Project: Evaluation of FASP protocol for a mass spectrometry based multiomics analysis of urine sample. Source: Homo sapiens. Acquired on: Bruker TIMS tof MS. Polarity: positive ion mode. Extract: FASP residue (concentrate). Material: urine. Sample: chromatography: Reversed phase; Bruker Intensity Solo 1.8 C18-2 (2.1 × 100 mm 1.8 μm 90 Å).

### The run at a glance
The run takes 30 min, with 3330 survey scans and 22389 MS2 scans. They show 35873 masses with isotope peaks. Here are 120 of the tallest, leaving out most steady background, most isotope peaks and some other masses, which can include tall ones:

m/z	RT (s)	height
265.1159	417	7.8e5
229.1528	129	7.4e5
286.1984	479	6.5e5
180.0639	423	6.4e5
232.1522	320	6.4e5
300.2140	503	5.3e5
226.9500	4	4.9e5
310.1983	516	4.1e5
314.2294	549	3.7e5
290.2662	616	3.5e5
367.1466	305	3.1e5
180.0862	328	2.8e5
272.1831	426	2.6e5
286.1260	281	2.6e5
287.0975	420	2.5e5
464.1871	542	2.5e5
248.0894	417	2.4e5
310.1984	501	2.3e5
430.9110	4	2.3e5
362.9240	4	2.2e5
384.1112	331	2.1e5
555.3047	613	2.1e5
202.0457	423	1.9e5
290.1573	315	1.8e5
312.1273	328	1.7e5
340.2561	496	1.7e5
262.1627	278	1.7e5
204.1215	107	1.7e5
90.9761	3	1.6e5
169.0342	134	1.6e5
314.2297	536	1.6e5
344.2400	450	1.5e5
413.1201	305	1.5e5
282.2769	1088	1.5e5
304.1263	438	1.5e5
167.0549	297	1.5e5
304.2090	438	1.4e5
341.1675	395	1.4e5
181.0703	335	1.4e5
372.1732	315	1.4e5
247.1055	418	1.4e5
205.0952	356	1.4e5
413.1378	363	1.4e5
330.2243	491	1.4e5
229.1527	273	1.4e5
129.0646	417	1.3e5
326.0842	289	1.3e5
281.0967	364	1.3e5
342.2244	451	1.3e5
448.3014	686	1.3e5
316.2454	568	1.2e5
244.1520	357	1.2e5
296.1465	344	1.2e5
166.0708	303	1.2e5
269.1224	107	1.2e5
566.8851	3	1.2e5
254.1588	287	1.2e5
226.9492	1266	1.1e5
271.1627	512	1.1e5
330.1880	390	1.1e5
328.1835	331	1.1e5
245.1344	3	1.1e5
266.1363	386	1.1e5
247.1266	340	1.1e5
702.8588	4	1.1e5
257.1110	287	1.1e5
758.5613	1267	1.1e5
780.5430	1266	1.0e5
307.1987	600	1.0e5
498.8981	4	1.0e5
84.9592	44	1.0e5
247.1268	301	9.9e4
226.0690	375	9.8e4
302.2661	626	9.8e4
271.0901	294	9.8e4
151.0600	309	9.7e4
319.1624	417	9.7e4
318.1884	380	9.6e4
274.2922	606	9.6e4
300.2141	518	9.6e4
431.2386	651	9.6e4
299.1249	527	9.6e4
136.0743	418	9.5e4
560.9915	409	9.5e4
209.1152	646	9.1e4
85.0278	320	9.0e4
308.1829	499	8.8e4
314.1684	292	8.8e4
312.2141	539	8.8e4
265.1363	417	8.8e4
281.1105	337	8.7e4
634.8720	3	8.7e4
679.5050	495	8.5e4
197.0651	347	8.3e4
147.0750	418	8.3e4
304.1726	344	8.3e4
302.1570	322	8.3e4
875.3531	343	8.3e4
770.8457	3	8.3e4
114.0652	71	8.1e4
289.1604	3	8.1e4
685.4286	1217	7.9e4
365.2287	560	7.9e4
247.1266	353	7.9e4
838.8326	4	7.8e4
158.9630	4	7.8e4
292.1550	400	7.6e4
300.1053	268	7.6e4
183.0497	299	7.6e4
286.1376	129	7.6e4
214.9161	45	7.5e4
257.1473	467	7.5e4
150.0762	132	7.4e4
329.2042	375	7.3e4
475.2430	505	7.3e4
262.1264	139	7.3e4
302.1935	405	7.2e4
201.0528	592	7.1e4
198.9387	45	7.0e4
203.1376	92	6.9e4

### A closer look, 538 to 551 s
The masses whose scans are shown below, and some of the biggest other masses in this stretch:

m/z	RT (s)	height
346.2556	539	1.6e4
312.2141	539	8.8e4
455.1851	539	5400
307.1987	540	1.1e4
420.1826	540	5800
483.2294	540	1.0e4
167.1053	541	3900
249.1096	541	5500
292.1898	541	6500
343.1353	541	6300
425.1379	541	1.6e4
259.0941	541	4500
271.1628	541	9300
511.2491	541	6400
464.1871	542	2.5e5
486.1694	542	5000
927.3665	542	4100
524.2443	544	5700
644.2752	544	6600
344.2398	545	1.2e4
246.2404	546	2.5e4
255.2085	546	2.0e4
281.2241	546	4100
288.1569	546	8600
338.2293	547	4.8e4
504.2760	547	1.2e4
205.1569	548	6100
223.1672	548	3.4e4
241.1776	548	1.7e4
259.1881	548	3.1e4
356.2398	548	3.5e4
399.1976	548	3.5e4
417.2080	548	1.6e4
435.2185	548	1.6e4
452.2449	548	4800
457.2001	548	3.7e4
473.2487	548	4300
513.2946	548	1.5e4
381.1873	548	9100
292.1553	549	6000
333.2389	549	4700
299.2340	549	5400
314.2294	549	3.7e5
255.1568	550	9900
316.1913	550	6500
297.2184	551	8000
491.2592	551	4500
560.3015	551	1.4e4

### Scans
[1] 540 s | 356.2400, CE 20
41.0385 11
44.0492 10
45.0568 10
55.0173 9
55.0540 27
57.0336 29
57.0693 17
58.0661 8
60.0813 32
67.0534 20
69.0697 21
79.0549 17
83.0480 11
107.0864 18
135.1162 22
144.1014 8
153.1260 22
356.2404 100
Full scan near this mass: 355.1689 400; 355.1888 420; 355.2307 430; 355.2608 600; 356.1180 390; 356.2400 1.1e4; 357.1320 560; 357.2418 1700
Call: Likely formula C19H33NO5 ([M+H]+, ion C19H34NO5+). A better scan would help confirm this.
Annotated peaks: 41.0385: C3H5+; 44.0492: C2H6N+; 55.0173: C3H3O+; 55.0540: C4H7+; 57.0336: C3H5O+; 57.0693: C4H9+; 60.0813: C3H10N+; 67.0534: C5H7+; 69.0697: C5H9+; 83.0480: C5H7O+; 135.1162: C10H15+; 144.1014: C7H14NO2+; 153.1260: C10H17O+; 356.2404: C19H34NO5+ precursor

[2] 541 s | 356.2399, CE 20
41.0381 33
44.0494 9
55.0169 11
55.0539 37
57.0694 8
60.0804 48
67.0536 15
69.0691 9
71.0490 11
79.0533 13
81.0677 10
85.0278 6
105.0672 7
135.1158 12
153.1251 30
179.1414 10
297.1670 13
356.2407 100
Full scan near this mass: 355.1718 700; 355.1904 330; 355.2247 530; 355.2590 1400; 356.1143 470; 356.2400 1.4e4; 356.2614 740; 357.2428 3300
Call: Likely formula C19H33NO5 ([M+H]+, ion C19H34NO5+).
Annotated peaks: 41.0381: C3H5+; 44.0494: C2H6N+; 55.0169: C3H3O+; 55.0539: C4H7+; 57.0694: C4H9+; 60.0804: C3H10N+; 67.0536: C5H7+; 69.0691: C5H9+; 71.0490: C4H7O+; 79.0533: C6H7+; 85.0278: C4H5O2+; 135.1158: C10H15+; 179.1414: C12H19O+; 297.1670: C16H25O5+ (C3H9N lost); 356.2407: C19H34NO5+ precursor

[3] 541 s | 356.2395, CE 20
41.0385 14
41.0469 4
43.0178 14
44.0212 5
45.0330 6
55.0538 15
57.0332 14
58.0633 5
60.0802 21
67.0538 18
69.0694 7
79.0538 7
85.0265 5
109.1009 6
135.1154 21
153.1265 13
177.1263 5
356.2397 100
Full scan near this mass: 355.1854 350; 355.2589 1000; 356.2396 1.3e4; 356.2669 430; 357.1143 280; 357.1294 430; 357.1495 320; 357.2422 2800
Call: Best ion formula, uncertain: C19H34NO5+.
Annotated peaks: 41.0385: C3H5+; 43.0178: C2H3O+; 45.0330: C2H5O+; 55.0538: C4H7+; 57.0332: C3H5O+; 60.0802: C3H10N+; 67.0538: C5H7+; 69.0694: C5H9+; 79.0538: C6H7+; 109.1009: C8H13+; 135.1154: C10H15+; 153.1265: C10H17O+; 177.1263: C12H17O+; 356.2397: C19H34NO5+ precursor

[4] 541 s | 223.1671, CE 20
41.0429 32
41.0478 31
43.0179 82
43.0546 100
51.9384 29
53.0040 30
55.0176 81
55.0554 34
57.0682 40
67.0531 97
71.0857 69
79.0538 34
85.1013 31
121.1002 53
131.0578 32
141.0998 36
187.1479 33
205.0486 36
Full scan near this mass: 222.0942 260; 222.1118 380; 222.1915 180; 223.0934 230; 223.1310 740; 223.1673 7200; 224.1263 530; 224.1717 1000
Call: Composition C14H23O2+; not identified further.
Annotated peaks: 43.0179: C2H3O+; 43.0546: C3H7+; 55.0176: C3H3O+; 67.0531: C5H7+; 71.0857: C5H11+; 79.0538: C6H7+; 85.1013: C6H13+; 121.1002: C9H13+

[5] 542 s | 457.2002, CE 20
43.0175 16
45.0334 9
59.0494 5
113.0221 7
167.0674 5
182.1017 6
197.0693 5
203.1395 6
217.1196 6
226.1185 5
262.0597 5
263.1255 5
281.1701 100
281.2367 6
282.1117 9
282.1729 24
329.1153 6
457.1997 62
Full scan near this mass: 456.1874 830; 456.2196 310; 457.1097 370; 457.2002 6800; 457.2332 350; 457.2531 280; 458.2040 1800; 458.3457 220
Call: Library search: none. No confident formula. Mass differences fit C6H8O6 to 281.1701. Low-mass fragments fit 113.0221 C5H5O3+, 45.0334 C2H5O+, 43.0175 C2H3O+.

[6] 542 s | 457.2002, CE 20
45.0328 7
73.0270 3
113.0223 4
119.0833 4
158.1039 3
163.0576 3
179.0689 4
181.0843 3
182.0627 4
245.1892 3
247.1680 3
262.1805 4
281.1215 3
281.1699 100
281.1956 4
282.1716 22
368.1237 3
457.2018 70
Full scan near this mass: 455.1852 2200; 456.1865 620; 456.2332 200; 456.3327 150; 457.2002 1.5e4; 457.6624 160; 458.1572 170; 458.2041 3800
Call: Best ion formula, uncertain: C20H34NaO10+.
Annotated peaks: 45.0328: C2H5O+; 281.1699: C14H26NaO4+; 457.2018: C20H34NaO10+ precursor

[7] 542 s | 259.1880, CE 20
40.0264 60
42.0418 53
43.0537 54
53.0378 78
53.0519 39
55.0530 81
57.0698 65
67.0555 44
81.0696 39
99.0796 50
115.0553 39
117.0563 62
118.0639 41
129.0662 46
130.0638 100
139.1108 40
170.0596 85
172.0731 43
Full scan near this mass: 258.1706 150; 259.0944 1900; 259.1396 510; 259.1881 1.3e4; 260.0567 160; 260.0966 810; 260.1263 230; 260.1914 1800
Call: Composition C14H27O4+; not identified further. Another ion of the same compound would help confirm this. Much of the strong signal is not assigned to this ion.

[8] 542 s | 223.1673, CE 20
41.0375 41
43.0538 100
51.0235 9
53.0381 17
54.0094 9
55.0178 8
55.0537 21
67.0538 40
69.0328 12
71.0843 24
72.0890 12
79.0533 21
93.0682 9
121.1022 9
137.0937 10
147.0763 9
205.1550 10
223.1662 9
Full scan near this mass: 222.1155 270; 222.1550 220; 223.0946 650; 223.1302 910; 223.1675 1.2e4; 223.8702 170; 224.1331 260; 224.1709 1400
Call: Composition C14H23O2+; not identified further.
Annotated peaks: 41.0375: C3H5+; 43.0538: C3H7+; 51.0235: C4H3+; 53.0381: C4H5+; 55.0178: C3H3O+; 55.0537: C4H7+; 67.0538: C5H7+; 69.0328: C4H5O+; 71.0843: C5H11+; 79.0533: C6H7+; 223.1662: C14H23O2+ precursor

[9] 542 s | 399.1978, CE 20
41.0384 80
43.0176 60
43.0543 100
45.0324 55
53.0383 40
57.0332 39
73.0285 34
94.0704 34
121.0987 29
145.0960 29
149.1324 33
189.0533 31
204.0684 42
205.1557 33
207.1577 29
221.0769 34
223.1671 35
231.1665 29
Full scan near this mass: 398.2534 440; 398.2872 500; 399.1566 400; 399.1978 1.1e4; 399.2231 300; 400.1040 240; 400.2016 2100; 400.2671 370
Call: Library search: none. No confident formula. Mass differences fit C6H8O6 to 223.1671. Low-mass fragments fit 145.0960 C6H13N2O2+, 57.0332 C3H5O+, 53.0383 C4H5+, 43.0543 C3H7+, 43.0176 C2H3O+, 41.0384 C3H5+.

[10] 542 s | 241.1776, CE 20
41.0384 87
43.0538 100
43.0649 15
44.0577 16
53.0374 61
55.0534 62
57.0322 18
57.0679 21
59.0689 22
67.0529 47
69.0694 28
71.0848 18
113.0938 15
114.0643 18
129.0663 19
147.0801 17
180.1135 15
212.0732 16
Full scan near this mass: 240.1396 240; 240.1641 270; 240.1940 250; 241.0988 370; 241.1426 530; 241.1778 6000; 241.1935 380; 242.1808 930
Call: Composition C14H25O3+; not identified further.
Annotated peaks: 41.0384: C3H5+; 43.0538: C3H7+; 53.0374: C4H5+; 55.0534: C4H7+; 57.0322: C3H5O+; 67.0529: C5H7+; 69.0694: C5H9+; 71.0848: C5H11+; 180.1135: C11H16O2+•

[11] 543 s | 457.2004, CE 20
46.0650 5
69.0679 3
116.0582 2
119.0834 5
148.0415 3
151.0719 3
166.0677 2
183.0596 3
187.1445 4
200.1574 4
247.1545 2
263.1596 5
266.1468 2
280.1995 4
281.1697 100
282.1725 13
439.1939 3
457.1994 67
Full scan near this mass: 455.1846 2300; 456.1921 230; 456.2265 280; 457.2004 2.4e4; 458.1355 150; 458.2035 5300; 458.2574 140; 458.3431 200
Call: Best ion formula, uncertain: C20H34NaO10+.
Annotated peaks: 263.1596: C14H24NaO3+; 281.1697: C14H26NaO4+; 457.1994: C20H34NaO10+ precursor

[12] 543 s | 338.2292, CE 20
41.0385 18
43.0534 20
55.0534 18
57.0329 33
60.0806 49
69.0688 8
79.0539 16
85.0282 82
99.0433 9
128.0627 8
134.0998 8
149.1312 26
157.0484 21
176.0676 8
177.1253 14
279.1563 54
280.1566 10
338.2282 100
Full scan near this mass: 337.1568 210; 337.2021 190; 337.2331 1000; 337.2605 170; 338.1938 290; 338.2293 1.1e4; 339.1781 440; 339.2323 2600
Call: Elutes with scan 1, and the two masses fit one molecule, C19H33NO5, as [M+H]+ there and [M+H-H2O]+ here. Without that clue: Lipid: CAR 12:3 (C19H31NO4, [M+H]+).
Annotated peaks: 41.0385: C3H5+; 43.0534: C3H7+; 55.0534: C4H7+; 57.0329: C3H5O+; 60.0806: C3H10N+; 69.0688: C5H9+; 79.0539: C6H7+; 85.0282: C4H5O2+; 99.0433: C5H7O2+; 149.1312: C11H17+; 157.0484: C7H9O4+; 177.1253: C12H17O+; 279.1563: C16H23O4+ (C3H9N lost); 338.2282: C19H32NO4+ precursor

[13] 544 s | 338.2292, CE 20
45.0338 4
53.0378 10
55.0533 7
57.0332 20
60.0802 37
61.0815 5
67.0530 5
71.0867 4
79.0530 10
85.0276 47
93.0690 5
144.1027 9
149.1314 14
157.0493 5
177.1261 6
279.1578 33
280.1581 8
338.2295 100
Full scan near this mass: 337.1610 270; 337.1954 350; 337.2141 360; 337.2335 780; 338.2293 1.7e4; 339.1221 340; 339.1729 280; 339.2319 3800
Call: Comes out with scan 1, and the two masses fit one molecule, C19H33NO5, as [M+H]+ there and [M+H-H2O]+ here. Without that clue: Lipid: CAR 12:3 (C19H31NO4, [M+H]+).
Annotated peaks: 45.0338: C2H5O+; 53.0378: C4H5+; 55.0533: C4H7+; 57.0332: C3H5O+; 60.0802: C3H10N+; 67.0530: C5H7+; 79.0530: C6H7+; 85.0276: C4H5O2+; 93.0690: C7H9+; 149.1314: C11H17+; 157.0493: C7H9O4+; 177.1261: C12H17O+; 279.1578: C16H23O4+ (C3H9N lost); 338.2295: C19H32NO4+ precursor

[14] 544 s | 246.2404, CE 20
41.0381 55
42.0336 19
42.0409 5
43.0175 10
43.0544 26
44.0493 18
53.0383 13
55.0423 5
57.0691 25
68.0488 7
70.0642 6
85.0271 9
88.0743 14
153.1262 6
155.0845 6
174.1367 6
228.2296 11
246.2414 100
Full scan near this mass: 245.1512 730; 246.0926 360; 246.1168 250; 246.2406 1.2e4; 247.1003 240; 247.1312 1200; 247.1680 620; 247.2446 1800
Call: Composition C14H32NO2+; not identified further.
Annotated peaks: 41.0381: C3H5+; 43.0175: C2H3O+; 43.0544: C3H7+; 53.0383: C4H5+; 57.0691: C4H9+; 228.2296: C14H30NO+ (H2O lost); 246.2414: C14H32NO2+ precursor

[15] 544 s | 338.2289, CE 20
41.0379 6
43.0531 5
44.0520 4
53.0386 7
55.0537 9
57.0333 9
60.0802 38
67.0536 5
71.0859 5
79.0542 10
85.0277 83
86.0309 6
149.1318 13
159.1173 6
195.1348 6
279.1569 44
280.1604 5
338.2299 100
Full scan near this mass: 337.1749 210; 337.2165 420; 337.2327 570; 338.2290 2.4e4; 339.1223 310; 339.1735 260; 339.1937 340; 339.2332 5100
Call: Comes out with scan 1, and the two masses fit one molecule, C19H33NO5, as [M+H]+ there and [M+H-H2O]+ here. Going by this scan only: [M+H]+ of CAR 12:3, C19H31NO4 (rule-based lipid annotation). The chain is known only by its carbons and double bonds.
Annotated peaks: 41.0379: C3H5+; 43.0531: C3H7+; 53.0386: C4H5+; 55.0537: C4H7+; 57.0333: C3H5O+; 60.0802: C3H10N+; 67.0536: C5H7+; 71.0859: C5H11+; 79.0542: C6H7+; 85.0277: C4H5O2+; 149.1318: C11H17+; 279.1569: C16H23O4+ (C3H9N lost); 338.2299: C19H32NO4+ precursor

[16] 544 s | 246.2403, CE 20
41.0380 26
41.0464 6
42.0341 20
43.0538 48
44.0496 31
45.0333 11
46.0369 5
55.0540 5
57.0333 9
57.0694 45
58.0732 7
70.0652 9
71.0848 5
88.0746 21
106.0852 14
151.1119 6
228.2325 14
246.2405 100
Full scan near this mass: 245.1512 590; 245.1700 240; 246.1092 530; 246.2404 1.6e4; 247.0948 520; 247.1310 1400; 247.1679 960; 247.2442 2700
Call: Likely formula C14H31NO2 ([M+H]+, ion C14H32NO2+).
Annotated peaks: 41.0380: C3H5+; 42.0341: C2H4N+; 43.0538: C3H7+; 44.0496: C2H6N+; 45.0333: C2H5O+; 55.0540: C4H7+; 57.0333: C3H5O+; 57.0694: C4H9+; 70.0652: C4H8N+; 71.0848: C5H11+; 88.0746: C4H10NO+; 106.0852: C4H12NO2+; 246.2405: C14H32NO2+ precursor
Ranked candidates for C14H31NO2 [M+H]+: 2-[decyl(2-hydroxyethyl)amino]ethanol, CCCCCCCCCCN(CCO)CCO 0.10; none of these 0.90

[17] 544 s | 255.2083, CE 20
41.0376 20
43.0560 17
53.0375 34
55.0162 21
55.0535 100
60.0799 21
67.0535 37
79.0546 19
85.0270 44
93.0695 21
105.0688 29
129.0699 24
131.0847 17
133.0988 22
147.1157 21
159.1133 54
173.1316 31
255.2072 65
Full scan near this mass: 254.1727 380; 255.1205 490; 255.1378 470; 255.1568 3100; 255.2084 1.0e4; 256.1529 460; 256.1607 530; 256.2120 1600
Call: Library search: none. No confident formula. Low-mass fragments fit 173.1316 C13H17+, 147.1157 C11H15+, 131.0847 C10H11+, 105.0688 C8H9+, 93.0695 C7H9+, 67.0535 C5H7+, 55.0535 C4H7+.

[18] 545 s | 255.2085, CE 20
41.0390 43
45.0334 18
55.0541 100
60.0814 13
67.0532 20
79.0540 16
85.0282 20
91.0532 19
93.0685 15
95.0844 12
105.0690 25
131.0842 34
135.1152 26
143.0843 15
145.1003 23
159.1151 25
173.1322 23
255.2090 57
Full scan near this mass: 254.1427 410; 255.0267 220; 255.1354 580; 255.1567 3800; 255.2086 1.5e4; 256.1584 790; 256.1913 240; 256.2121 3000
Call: Best ion formula, uncertain: C19H27+.
Annotated peaks: 41.0390: C3H5+; 55.0541: C4H7+; 67.0532: C5H7+; 79.0540: C6H7+; 91.0532: C7H7+; 93.0685: C7H9+; 95.0844: C7H11+; 105.0690: C8H9+; 131.0842: C10H11+; 135.1152: C10H15+; 143.0843: C11H11+; 145.1003: C11H13+; 159.1151: C12H15+ (C7H12 lost); 173.1322: C13H17+ (C6H10 lost); 255.2090: C19H27+ precursor

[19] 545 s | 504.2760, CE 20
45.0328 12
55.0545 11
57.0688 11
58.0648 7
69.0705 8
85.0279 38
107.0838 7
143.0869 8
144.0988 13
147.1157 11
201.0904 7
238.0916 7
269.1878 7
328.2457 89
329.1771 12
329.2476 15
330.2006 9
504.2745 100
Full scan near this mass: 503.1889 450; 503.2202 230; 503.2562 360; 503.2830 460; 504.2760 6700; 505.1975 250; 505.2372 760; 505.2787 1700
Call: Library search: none. No confident formula. Mass differences fit C6H8O6 to 328.2457. Low-mass fragments fit 147.1157 C11H15+, 85.0279 C4H5O2+, 58.0648 C3H8N+, 45.0328 C2H5O+.

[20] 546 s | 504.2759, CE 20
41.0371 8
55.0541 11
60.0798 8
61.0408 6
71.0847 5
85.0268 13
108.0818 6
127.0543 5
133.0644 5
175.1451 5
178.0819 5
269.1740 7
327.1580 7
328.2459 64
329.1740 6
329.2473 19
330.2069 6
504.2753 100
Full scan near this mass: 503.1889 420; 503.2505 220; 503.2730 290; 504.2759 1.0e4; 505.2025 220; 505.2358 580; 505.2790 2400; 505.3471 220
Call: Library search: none. No confident formula. Mass differences fit C6H8O6 to 328.2459. Low-mass fragments fit 71.0847 C5H11+, 60.0798 C3H10N+, 55.0541 C4H7+.

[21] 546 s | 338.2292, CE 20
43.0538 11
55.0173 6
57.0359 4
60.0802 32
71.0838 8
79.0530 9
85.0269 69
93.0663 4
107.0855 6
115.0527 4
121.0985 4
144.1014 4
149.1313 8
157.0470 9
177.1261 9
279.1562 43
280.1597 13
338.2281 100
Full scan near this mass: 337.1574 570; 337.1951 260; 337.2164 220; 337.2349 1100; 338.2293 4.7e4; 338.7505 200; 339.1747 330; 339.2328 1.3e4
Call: Comes out with scan 1, and together they fit one molecule, C19H33NO5, as [M+H]+ there and [M+H-H2O]+ here. Without that clue: CAR 12:3, C19H31NO4, [M+H]+; acylcarnitine by its class-specific fragments.
Annotated peaks: 43.0538: C3H7+; 55.0173: C3H3O+; 60.0802: C3H10N+; 79.0530: C6H7+; 85.0269: C4H5O2+; 107.0855: C8H11+; 115.0527: C9H7+; 144.1014: C7H14NO2+; 149.1313: C11H17+; 177.1261: C12H17O+; 279.1562: C16H23O4+ (C3H9N lost); 338.2281: C19H32NO4+ precursor

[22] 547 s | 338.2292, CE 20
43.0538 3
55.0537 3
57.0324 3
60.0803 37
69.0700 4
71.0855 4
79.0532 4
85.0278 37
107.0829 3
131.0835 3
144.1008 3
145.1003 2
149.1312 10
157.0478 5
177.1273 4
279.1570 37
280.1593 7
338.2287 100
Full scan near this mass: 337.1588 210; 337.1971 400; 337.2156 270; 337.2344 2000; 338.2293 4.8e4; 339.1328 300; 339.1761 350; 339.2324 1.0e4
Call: Appears at about the same time as scan 1, and the two masses fit one molecule, C19H33NO5, as [M+H]+ there and [M+H-H2O]+ here. Going by this scan only: [M+H]+ of CAR 12:3, C19H31NO4 (rule-based lipid annotation).
Annotated peaks: 43.0538: C3H7+; 55.0537: C4H7+; 57.0324: C3H5O+; 60.0803: C3H10N+; 69.0700: C5H9+; 71.0855: C5H11+; 79.0532: C6H7+; 85.0278: C4H5O2+; 144.1008: C7H14NO2+; 145.1003: C11H13+; 149.1312: C11H17+; 157.0478: C7H9O4+; 279.1570: C16H23O4+ (C3H9N lost); 338.2287: C19H32NO4+ precursor

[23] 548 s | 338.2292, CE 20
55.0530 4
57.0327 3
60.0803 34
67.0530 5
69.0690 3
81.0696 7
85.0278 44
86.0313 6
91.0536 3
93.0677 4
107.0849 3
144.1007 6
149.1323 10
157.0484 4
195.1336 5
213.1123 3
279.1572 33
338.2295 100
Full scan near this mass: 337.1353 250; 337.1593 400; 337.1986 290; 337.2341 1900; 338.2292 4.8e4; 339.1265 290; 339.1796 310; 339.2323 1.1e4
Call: Appears at about the same time as scan 1, and the two masses fit one molecule, C19H33NO5, as [M+H]+ there and [M+H-H2O]+ here. Without that clue: CAR 12:3, C19H31NO4, [M+H]+; acylcarnitine by its class-specific fragments.
Annotated peaks: 55.0530: C4H7+; 57.0327: C3H5O+; 60.0803: C3H10N+; 67.0530: C5H7+; 69.0690: C5H9+; 81.0696: C6H9+; 85.0278: C4H5O2+; 91.0536: C7H7+; 107.0849: C8H11+; 144.1007: C7H14NO2+; 149.1323: C11H17+; 157.0484: C7H9O4+; 279.1572: C16H23O4+ (C3H9N lost); 338.2295: C19H32NO4+ precursor

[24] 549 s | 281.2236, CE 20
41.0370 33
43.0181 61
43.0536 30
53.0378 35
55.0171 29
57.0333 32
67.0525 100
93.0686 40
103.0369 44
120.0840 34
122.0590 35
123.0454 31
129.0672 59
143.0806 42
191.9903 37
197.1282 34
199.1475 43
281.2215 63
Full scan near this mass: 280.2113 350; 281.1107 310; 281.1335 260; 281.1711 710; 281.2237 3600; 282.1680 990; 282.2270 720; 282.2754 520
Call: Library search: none. No confident formula. Low-mass fragments fit 57.0333 C3H5O+, 55.0171 C3H3O+, 53.0378 C4H5+, 43.0536 C3H7+.

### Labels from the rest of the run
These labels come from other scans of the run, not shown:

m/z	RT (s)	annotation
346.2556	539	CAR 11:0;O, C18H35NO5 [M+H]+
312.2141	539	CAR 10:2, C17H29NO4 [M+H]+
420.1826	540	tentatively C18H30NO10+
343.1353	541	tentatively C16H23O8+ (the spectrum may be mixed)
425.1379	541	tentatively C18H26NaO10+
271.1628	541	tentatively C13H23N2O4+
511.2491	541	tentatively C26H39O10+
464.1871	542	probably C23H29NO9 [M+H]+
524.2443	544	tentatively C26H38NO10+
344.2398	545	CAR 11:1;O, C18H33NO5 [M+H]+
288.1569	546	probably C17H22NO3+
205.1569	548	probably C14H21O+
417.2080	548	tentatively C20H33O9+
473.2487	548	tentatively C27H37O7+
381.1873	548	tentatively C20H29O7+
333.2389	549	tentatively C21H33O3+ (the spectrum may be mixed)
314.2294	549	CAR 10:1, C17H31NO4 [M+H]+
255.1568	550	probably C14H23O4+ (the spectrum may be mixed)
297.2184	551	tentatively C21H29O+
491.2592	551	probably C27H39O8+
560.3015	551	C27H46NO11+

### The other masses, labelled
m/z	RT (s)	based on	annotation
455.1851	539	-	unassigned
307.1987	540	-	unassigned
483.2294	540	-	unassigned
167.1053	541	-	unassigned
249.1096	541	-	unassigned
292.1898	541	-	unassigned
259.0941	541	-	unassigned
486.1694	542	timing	probably [M+Na]+ of the molecule that gives 464.1871 (C23H29NO9)
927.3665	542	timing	probably [2M+H]+ of the molecule that gives 464.1871 (C23H29NO9)
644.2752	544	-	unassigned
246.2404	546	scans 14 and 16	probably C14H31NO2 [M+H]+
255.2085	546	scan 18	tentatively C19H27+
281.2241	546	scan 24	unassigned
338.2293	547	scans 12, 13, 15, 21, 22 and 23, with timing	CAR 12:3, C19H31NO4 [M+H]+, though it may just be [M+H-H2O]+ of the molecule that gives 356.2398 (C19H33NO5)
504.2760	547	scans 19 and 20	unassigned
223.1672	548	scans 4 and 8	C14H23O2+
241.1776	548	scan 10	C14H25O3+
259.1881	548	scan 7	probably C14H27O4+ (the spectrum may be mixed)
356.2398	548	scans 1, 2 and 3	probably C19H33NO5 [M+H]+
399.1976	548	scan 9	unassigned
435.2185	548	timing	probably [M+H]+ of the molecule that gives 457.2001 (tentatively C20H34O10)
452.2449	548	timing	probably [M+NH4]+ of the molecule that gives 457.2001 (tentatively C20H34O10)
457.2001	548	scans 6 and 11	tentatively C20H34NaO10+, which with 435.2185 and 452.2449 fits [M+Na]+ of C20H34O10
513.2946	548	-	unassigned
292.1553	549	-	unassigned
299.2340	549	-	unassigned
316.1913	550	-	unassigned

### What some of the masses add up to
- At 542 s, 3 masses probably come from one molecule, C23H29NO9: 464.1871 [M+H]+, 486.1694 [M+Na]+ and 927.3665 [2M+H]+.
- At 548 s, 3 masses probably come from one molecule, C20H34O10: 457.2001 [M+Na]+, 435.2185 [M+H]+ and 452.2449 [M+NH4]+.